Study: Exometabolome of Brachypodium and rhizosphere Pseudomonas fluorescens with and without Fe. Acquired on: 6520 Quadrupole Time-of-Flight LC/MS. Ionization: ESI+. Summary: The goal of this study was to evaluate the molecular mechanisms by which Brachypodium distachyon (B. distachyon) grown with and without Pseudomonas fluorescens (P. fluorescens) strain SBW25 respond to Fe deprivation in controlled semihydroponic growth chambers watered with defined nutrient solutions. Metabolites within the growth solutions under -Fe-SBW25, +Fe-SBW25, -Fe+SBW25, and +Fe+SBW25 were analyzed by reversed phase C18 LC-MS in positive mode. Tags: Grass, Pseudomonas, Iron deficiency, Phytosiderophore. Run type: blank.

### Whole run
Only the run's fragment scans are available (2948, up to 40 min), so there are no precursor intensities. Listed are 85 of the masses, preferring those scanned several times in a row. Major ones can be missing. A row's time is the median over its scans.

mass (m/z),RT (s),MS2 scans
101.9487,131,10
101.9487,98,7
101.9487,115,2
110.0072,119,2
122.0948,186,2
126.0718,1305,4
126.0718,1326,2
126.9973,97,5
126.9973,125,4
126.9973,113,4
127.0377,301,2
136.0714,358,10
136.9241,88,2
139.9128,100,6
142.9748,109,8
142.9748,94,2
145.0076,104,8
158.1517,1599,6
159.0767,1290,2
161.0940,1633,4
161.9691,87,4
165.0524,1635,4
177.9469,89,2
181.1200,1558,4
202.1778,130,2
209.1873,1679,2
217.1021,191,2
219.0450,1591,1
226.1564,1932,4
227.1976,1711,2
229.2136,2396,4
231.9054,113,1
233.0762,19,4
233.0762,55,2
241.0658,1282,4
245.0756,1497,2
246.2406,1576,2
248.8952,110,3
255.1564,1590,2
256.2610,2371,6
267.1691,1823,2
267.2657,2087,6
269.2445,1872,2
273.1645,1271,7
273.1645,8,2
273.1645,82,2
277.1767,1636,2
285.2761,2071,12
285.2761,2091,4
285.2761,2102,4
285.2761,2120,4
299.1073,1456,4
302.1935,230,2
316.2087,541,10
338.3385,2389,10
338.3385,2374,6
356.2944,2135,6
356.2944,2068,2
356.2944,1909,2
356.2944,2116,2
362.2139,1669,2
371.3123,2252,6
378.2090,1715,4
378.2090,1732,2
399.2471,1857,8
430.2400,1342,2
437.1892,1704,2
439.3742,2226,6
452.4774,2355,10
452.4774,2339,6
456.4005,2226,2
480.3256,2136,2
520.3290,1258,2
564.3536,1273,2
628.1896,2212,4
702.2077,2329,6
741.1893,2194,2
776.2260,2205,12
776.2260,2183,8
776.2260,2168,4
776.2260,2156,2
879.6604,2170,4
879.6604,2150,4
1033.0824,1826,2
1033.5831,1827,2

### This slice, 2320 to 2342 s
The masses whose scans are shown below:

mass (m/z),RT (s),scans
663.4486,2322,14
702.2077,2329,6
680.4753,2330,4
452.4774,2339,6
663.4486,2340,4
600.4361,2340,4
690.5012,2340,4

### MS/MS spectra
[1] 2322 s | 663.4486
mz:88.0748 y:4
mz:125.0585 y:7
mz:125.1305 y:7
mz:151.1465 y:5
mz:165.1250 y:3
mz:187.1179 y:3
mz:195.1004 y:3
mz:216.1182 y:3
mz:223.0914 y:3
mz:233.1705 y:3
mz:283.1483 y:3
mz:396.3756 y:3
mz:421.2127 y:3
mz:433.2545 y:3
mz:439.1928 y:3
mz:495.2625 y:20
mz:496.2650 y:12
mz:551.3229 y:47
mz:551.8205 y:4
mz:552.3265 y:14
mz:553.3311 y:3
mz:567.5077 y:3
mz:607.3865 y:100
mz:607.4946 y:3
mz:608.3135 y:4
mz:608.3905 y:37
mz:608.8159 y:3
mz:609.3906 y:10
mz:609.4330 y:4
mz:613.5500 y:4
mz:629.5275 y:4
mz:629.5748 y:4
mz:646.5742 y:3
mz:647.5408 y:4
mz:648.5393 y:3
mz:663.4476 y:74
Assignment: Mass differences fit C4H8 to 607.3865. Fragments: 607.3865 C38H56O4P+, 551.3229 C34H48O4P+, 495.2625 C30H40O4P+. [M+H]+ of C42H63O4P, probably Tris(2,4-di-tert-butylphenyl)phosphate, CC(C)(C)c1ccc(OP(=O)(Oc2ccc(C(C)(C)C)cc2C(C)(C)C)Oc2ccc(C(C)(C)C)cc2C(C)(C)C)c(C(C)(C)C)c1. (p = 0.85). Class: Organic phosphoric acids and derivatives.
Structure candidates for C42H63O4P [M+H]+, most likely first: Tris(2,4-di-tert-butylphenyl)phosphate, CC(C)(C)c1ccc(OP(=O)(Oc2ccc(C(C)(C)C)cc2C(C)(C)C)Oc2ccc(C(C)(C)C)cc2C(C)(C)C)c(C(C)(C)C)c1 0.85; none of these 0.15

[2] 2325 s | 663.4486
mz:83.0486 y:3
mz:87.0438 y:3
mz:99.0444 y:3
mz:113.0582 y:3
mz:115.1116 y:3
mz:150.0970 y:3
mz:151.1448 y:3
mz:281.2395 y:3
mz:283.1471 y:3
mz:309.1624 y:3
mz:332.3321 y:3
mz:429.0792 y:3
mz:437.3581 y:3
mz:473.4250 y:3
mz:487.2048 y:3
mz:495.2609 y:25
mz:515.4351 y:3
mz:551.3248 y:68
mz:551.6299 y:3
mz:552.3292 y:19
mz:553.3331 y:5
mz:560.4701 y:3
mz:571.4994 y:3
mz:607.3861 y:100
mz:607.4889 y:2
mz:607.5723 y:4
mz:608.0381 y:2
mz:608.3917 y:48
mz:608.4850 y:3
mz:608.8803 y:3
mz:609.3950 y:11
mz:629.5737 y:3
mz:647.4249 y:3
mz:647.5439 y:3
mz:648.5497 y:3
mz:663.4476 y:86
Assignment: Mass differences fit C4H8 to 607.3861. [M+H]+ of C42H63O4P, probably Tris(2,4-di-tert-butylphenyl)phosphate, CC(C)(C)c1ccc(OP(=O)(Oc2ccc(C(C)(C)C)cc2C(C)(C)C)Oc2ccc(C(C)(C)C)cc2C(C)(C)C)c(C(C)(C)C)c1. (p = 0.85). Class: Organic phosphoric acids and derivatives.
Structure candidates for C42H63O4P [M+H]+, most likely first: Tris(2,4-di-tert-butylphenyl)phosphate, CC(C)(C)c1ccc(OP(=O)(Oc2ccc(C(C)(C)C)cc2C(C)(C)C)Oc2ccc(C(C)(C)C)cc2C(C)(C)C)c(C(C)(C)C)c1 0.85; none of these 0.15

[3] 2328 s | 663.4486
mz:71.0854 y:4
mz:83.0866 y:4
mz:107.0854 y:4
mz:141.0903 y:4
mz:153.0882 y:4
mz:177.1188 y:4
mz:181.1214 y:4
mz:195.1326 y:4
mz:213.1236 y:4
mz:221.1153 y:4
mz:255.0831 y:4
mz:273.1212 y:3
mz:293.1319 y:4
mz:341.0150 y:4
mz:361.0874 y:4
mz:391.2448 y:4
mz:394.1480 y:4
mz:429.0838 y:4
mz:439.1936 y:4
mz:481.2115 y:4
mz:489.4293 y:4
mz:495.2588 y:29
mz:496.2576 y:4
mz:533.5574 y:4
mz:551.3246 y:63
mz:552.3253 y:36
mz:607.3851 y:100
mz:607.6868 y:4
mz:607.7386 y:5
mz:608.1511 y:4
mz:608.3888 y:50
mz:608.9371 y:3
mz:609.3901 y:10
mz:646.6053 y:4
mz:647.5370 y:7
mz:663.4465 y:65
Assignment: Mass differences fit C4H8 to 607.3851. [M+H]+ of C42H63O4P, probably Tris(2,4-di-tert-butylphenyl)phosphate, CC(C)(C)c1ccc(OP(=O)(Oc2ccc(C(C)(C)C)cc2C(C)(C)C)Oc2ccc(C(C)(C)C)cc2C(C)(C)C)c(C(C)(C)C)c1. (p = 0.77). Class: Organic phosphoric acids and derivatives. A better scan would help confirm this.
Structure candidates for C42H63O4P [M+H]+, most likely first: Tris(2,4-di-tert-butylphenyl)phosphate, CC(C)(C)c1ccc(OP(=O)(Oc2ccc(C(C)(C)C)cc2C(C)(C)C)Oc2ccc(C(C)(C)C)cc2C(C)(C)C)c(C(C)(C)C)c1 0.77; tris(3,5-ditert-butylphenyl) phosphate, CC(C)(C)c1cc(OP(=O)(Oc2cc(C(C)(C)C)cc(C(C)(C)C)c2)Oc2cc(C(C)(C)C)cc(C(C)(C)C)c2)cc(C(C)(C)C)c1 0.03; none of these 0.20

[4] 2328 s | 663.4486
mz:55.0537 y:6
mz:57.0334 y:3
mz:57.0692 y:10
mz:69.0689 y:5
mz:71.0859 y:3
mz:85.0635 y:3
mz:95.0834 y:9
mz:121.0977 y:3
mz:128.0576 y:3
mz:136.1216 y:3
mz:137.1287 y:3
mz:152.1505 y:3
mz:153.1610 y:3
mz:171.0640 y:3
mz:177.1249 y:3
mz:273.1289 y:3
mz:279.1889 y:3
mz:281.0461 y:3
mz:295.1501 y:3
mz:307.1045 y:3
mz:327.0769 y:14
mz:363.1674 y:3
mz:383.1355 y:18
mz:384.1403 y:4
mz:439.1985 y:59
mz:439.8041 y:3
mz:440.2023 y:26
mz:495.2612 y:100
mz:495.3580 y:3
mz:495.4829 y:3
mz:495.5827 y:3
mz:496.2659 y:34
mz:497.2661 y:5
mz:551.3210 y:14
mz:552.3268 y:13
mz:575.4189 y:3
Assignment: Small ions: 69.0689 C5H9+, 57.0692 C4H9+, 55.0537 C4H7+. No formula scored well. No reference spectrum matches.

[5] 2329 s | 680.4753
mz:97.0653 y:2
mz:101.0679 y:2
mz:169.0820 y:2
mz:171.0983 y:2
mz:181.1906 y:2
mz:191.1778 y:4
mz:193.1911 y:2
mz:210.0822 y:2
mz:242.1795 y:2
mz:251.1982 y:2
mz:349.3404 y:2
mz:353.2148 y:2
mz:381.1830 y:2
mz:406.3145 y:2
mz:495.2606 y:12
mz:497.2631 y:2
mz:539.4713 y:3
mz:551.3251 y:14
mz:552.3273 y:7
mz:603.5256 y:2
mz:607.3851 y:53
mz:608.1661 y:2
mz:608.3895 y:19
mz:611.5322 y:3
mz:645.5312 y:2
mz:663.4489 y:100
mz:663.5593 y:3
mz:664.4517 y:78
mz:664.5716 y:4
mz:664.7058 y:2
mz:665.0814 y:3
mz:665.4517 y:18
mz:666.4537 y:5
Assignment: Mass differences fit NH3 to 663.4489. Tentative composition C42H67NO4P+. This ion alone may not settle the call. (p = 0.90)

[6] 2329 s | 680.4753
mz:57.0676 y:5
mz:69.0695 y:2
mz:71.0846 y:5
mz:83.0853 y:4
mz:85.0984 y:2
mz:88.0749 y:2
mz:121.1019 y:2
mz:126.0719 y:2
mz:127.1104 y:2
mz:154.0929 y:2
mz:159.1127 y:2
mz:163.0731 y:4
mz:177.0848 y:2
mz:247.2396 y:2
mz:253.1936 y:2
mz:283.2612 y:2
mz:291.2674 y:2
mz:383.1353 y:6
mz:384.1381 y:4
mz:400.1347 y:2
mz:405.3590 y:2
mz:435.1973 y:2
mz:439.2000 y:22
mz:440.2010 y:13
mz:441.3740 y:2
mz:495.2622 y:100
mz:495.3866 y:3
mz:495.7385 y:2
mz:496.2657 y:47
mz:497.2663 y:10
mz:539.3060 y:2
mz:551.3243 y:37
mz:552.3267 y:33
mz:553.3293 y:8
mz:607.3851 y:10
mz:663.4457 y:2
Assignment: Peaks explained: 607.3851 C38H56O4P+, 551.3243 C34H48O4P+, 495.2622 C30H40O4P+, 439.2000 C26H32O4P+, 383.1353 C22H24O4P+, 71.0846 C5H11+. Tentatively Tris(2,4-di-tert-butylphenyl)phosphate, CC(C)(C)c1ccc(OP(=O)(Oc2ccc(C(C)(C)C)cc2C(C)(C)C)Oc2ccc(C(C)(C)C)cc2C(C)(C)C)c(C(C)(C)C)c1 or a related isomer (C42H63O4P, [M+NH4]+). (p = 0.58).
Structure candidates for C42H63O4P [M+NH4]+, most likely first: Tris(2,4-di-tert-butylphenyl)phosphate, CC(C)(C)c1ccc(OP(=O)(Oc2ccc(C(C)(C)C)cc2C(C)(C)C)Oc2ccc(C(C)(C)C)cc2C(C)(C)C)c(C(C)(C)C)c1 0.38; tris(3,5-ditert-butylphenyl) phosphate, CC(C)(C)c1cc(OP(=O)(Oc2cc(C(C)(C)C)cc(C(C)(C)C)c2)Oc2cc(C(C)(C)C)cc(C(C)(C)C)c2)cc(C(C)(C)C)c1 0.03; none of these 0.59

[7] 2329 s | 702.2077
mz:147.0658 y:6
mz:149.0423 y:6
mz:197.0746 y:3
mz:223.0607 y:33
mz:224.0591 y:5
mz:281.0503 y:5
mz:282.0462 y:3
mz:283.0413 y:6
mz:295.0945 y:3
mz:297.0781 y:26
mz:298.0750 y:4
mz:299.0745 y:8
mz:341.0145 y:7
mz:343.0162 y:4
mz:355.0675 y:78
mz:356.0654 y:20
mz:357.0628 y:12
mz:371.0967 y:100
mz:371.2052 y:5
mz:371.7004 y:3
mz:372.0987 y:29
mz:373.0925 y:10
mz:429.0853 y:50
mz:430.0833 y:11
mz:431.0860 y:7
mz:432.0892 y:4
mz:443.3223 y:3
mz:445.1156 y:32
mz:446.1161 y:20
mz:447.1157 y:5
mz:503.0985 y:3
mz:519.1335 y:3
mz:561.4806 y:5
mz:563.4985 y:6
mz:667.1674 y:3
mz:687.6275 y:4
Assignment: Reads as siloxane background ion. (p = 0.95)

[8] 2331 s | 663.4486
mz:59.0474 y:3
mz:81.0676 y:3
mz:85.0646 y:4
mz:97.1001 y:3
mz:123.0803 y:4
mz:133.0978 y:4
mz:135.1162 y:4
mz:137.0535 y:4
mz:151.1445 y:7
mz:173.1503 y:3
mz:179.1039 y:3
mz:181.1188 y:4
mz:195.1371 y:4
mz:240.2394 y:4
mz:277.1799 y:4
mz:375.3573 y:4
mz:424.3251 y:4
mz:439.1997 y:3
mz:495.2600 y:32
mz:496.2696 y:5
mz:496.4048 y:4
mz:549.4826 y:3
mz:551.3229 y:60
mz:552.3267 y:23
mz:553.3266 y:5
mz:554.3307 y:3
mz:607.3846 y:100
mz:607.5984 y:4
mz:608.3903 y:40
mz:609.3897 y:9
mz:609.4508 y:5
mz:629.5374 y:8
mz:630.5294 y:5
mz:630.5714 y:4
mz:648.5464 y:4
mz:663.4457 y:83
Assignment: The ion is C42H64O4P+. (p = 0.99) Class: Organic phosphoric acids and derivatives.

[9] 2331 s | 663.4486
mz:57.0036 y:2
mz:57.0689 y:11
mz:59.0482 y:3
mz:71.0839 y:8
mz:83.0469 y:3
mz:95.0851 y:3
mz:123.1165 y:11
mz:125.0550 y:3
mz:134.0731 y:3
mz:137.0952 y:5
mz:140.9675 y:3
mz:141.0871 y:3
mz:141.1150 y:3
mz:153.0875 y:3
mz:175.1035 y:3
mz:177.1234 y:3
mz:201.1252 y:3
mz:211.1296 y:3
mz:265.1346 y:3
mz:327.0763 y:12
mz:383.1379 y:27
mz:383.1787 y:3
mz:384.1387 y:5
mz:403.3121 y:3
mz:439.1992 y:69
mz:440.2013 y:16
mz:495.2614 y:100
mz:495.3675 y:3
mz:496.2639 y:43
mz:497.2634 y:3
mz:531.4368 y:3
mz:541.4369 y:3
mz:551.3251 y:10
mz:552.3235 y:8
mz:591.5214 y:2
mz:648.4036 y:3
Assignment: Small ions: 123.1165 C9H15+, 71.0839 C5H11+, 57.0689 C4H9+. No formula scored well. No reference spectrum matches.

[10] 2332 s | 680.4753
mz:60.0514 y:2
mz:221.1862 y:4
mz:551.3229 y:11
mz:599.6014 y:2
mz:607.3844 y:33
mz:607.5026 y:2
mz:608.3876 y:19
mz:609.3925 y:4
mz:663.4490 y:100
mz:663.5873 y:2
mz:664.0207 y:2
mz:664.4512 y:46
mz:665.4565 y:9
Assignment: Mass differences fit NH3 to 663.4490. Tentatively Tris(2,4-di-tert-butylphenyl)phosphate, CC(C)(C)c1ccc(OP(=O)(Oc2ccc(C(C)(C)C)cc2C(C)(C)C)Oc2ccc(C(C)(C)C)cc2C(C)(C)C)c(C(C)(C)C)c1 (C42H63O4P, [M+NH4]+). This ion alone may not settle the call. (p = 0.50)

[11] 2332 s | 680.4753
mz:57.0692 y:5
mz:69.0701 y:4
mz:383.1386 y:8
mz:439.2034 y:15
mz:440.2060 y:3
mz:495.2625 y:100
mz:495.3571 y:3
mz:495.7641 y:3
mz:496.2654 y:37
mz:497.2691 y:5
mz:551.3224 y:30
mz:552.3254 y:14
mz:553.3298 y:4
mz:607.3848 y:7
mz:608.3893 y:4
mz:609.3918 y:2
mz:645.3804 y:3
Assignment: Tentative composition C42H67NO4P+. (p = 0.53)

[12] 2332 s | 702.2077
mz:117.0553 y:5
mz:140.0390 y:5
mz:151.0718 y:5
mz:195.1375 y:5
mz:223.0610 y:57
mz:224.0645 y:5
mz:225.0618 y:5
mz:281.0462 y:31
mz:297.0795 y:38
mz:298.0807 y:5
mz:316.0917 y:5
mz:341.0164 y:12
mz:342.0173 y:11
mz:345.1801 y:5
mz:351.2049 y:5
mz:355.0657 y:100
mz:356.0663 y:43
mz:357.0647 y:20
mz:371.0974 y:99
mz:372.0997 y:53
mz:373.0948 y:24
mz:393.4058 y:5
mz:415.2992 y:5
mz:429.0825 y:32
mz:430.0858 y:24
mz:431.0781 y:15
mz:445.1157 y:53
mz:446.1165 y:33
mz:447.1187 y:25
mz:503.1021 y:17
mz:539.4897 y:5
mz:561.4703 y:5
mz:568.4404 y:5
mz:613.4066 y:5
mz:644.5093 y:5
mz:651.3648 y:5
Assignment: Reads as siloxane background ion. (p = 0.95)

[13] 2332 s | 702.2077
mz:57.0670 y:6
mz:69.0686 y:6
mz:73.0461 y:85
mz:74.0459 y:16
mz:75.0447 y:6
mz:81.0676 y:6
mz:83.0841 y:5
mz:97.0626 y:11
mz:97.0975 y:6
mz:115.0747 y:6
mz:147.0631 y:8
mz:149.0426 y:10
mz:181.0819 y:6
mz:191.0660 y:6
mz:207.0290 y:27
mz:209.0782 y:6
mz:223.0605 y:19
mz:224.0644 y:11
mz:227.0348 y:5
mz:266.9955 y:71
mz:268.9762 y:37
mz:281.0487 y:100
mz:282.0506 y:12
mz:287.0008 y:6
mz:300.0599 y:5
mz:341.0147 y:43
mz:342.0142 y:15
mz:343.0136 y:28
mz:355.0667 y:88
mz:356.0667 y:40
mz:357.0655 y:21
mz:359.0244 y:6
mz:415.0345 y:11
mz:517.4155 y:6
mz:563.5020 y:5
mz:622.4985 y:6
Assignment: Small ions: 115.0747 C6H11O2+, 83.0841 C6H11+, 69.0686 C5H9+. No formula scored well. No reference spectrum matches.

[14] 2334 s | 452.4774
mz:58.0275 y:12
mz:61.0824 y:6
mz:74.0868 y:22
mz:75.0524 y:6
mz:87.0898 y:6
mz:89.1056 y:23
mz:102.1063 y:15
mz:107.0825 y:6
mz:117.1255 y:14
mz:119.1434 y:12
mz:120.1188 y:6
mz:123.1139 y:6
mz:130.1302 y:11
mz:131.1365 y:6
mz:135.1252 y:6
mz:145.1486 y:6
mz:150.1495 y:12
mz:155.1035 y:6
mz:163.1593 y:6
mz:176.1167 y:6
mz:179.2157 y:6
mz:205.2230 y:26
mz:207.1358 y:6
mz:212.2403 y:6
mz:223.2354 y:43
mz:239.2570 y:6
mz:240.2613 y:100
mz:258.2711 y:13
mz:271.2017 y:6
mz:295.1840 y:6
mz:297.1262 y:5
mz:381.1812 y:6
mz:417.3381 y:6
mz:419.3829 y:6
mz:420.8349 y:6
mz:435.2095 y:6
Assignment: Small ions: 117.1255 C7H17O+, 89.1056 C4H13N2+, 58.0275 C2H4NO+. No formula scored well. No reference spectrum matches.

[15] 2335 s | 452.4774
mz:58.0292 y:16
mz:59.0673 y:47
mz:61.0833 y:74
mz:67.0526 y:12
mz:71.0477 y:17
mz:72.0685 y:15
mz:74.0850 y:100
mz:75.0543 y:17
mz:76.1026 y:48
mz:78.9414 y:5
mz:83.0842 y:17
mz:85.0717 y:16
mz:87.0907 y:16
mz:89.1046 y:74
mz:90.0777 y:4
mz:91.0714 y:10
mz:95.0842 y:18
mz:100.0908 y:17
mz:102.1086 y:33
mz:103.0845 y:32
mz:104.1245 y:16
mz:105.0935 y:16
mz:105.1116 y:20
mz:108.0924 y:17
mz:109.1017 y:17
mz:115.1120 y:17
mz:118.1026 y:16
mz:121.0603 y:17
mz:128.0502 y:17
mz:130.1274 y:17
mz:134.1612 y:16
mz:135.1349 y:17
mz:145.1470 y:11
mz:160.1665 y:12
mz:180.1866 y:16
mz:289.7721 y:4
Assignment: Small ions: 105.1116 C3H13N4+, 95.0842 C7H11+, 83.0842 C6H11+, 75.0543 C2H7N2O+, 58.0292 C2H4NO+. No formula scored well. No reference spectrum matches.

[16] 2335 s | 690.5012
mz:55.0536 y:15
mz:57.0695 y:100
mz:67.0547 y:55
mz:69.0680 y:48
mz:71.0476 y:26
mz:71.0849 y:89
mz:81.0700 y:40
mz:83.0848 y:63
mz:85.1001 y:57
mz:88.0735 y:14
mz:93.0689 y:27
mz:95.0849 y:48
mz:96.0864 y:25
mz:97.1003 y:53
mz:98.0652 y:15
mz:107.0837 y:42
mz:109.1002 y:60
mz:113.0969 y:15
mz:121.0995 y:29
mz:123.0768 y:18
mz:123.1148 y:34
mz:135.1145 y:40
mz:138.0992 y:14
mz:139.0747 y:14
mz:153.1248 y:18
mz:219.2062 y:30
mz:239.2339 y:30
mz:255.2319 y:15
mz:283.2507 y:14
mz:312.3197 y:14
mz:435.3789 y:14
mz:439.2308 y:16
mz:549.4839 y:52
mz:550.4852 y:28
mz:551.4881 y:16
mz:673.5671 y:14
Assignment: Assigned product ions: 109.1002 C8H13+, 85.1001 C6H13+, 83.0848 C6H11+, 71.0849 C5H11+, 67.0547 C5H7+, 57.0695 C4H9+. Lipid: PE 32:1 (C37H72NO8P, [M+H]+). Sum composition; the individual chains are not resolved.

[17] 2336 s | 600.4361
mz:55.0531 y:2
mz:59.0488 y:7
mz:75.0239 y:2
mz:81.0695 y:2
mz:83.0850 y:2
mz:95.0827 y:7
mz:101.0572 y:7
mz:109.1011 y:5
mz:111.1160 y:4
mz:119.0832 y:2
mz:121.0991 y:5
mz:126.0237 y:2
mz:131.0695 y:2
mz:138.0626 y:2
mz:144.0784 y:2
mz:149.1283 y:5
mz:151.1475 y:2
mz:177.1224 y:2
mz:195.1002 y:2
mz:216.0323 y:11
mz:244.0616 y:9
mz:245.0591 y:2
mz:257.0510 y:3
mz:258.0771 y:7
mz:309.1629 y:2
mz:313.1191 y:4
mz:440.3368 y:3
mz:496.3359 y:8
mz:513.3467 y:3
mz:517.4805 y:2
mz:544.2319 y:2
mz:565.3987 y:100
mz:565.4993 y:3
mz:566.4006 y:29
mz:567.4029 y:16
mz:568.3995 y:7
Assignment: Mass differences fit H2O + NH3 to 565.3987. Tentative composition C40H58NO3+. (p = 0.54)

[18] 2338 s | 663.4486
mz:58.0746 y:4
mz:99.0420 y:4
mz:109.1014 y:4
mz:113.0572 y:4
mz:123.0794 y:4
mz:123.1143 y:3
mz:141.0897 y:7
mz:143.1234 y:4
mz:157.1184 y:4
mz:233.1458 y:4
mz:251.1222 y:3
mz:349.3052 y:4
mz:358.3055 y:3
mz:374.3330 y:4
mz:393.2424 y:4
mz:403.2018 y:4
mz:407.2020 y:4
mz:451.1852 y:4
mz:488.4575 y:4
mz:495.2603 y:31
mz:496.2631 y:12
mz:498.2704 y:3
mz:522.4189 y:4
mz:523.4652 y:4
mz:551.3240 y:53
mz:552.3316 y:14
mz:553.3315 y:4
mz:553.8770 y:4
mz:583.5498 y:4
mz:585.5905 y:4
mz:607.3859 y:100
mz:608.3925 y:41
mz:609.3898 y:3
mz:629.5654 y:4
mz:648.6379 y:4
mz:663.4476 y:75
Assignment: The ion is C42H64O4P+. (p = 0.99) Class: Organic phosphoric acids and derivatives.

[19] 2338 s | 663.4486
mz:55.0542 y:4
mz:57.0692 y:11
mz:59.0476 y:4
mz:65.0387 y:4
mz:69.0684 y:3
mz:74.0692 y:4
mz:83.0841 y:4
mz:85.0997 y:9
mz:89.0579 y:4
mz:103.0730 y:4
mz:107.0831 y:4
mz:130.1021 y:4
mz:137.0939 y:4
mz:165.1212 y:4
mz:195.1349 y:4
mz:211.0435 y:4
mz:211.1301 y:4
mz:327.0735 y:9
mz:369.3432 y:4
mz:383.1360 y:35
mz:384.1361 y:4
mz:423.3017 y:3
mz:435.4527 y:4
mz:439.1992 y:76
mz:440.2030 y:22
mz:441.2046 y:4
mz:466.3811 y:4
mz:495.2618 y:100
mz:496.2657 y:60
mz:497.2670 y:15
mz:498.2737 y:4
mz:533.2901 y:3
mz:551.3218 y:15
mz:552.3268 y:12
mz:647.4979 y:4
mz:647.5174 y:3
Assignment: Small ions: 85.0997 C6H13+, 57.0692 C4H9+. No formula scored well. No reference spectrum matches.

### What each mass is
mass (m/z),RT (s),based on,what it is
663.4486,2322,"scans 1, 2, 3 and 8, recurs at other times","likely Tris(2,4-di-tert-butylphenyl)phosphate, C42H63O4P [M+H]+, usually a lab contaminant (perhaps background, or a peak's tail)"
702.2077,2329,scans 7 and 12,probably a siloxane background ion
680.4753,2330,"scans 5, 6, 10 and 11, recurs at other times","tentatively Tris(2,4-di-tert-butylphenyl)phosphate or an isomer, C42H63O4P [M+NH4]+, usually a lab contaminant (perhaps background, or a peak's tail)"
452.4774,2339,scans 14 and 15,unlabelled
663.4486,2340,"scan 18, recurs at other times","C42H64O4P+ (perhaps background, or a peak's tail)"
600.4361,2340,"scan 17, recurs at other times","tentatively C40H58NO3+ (perhaps background, or a peak's tail)"
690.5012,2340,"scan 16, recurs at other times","PE 32:1, C37H72NO8P [M+H]+ (perhaps background, or a peak's tail)"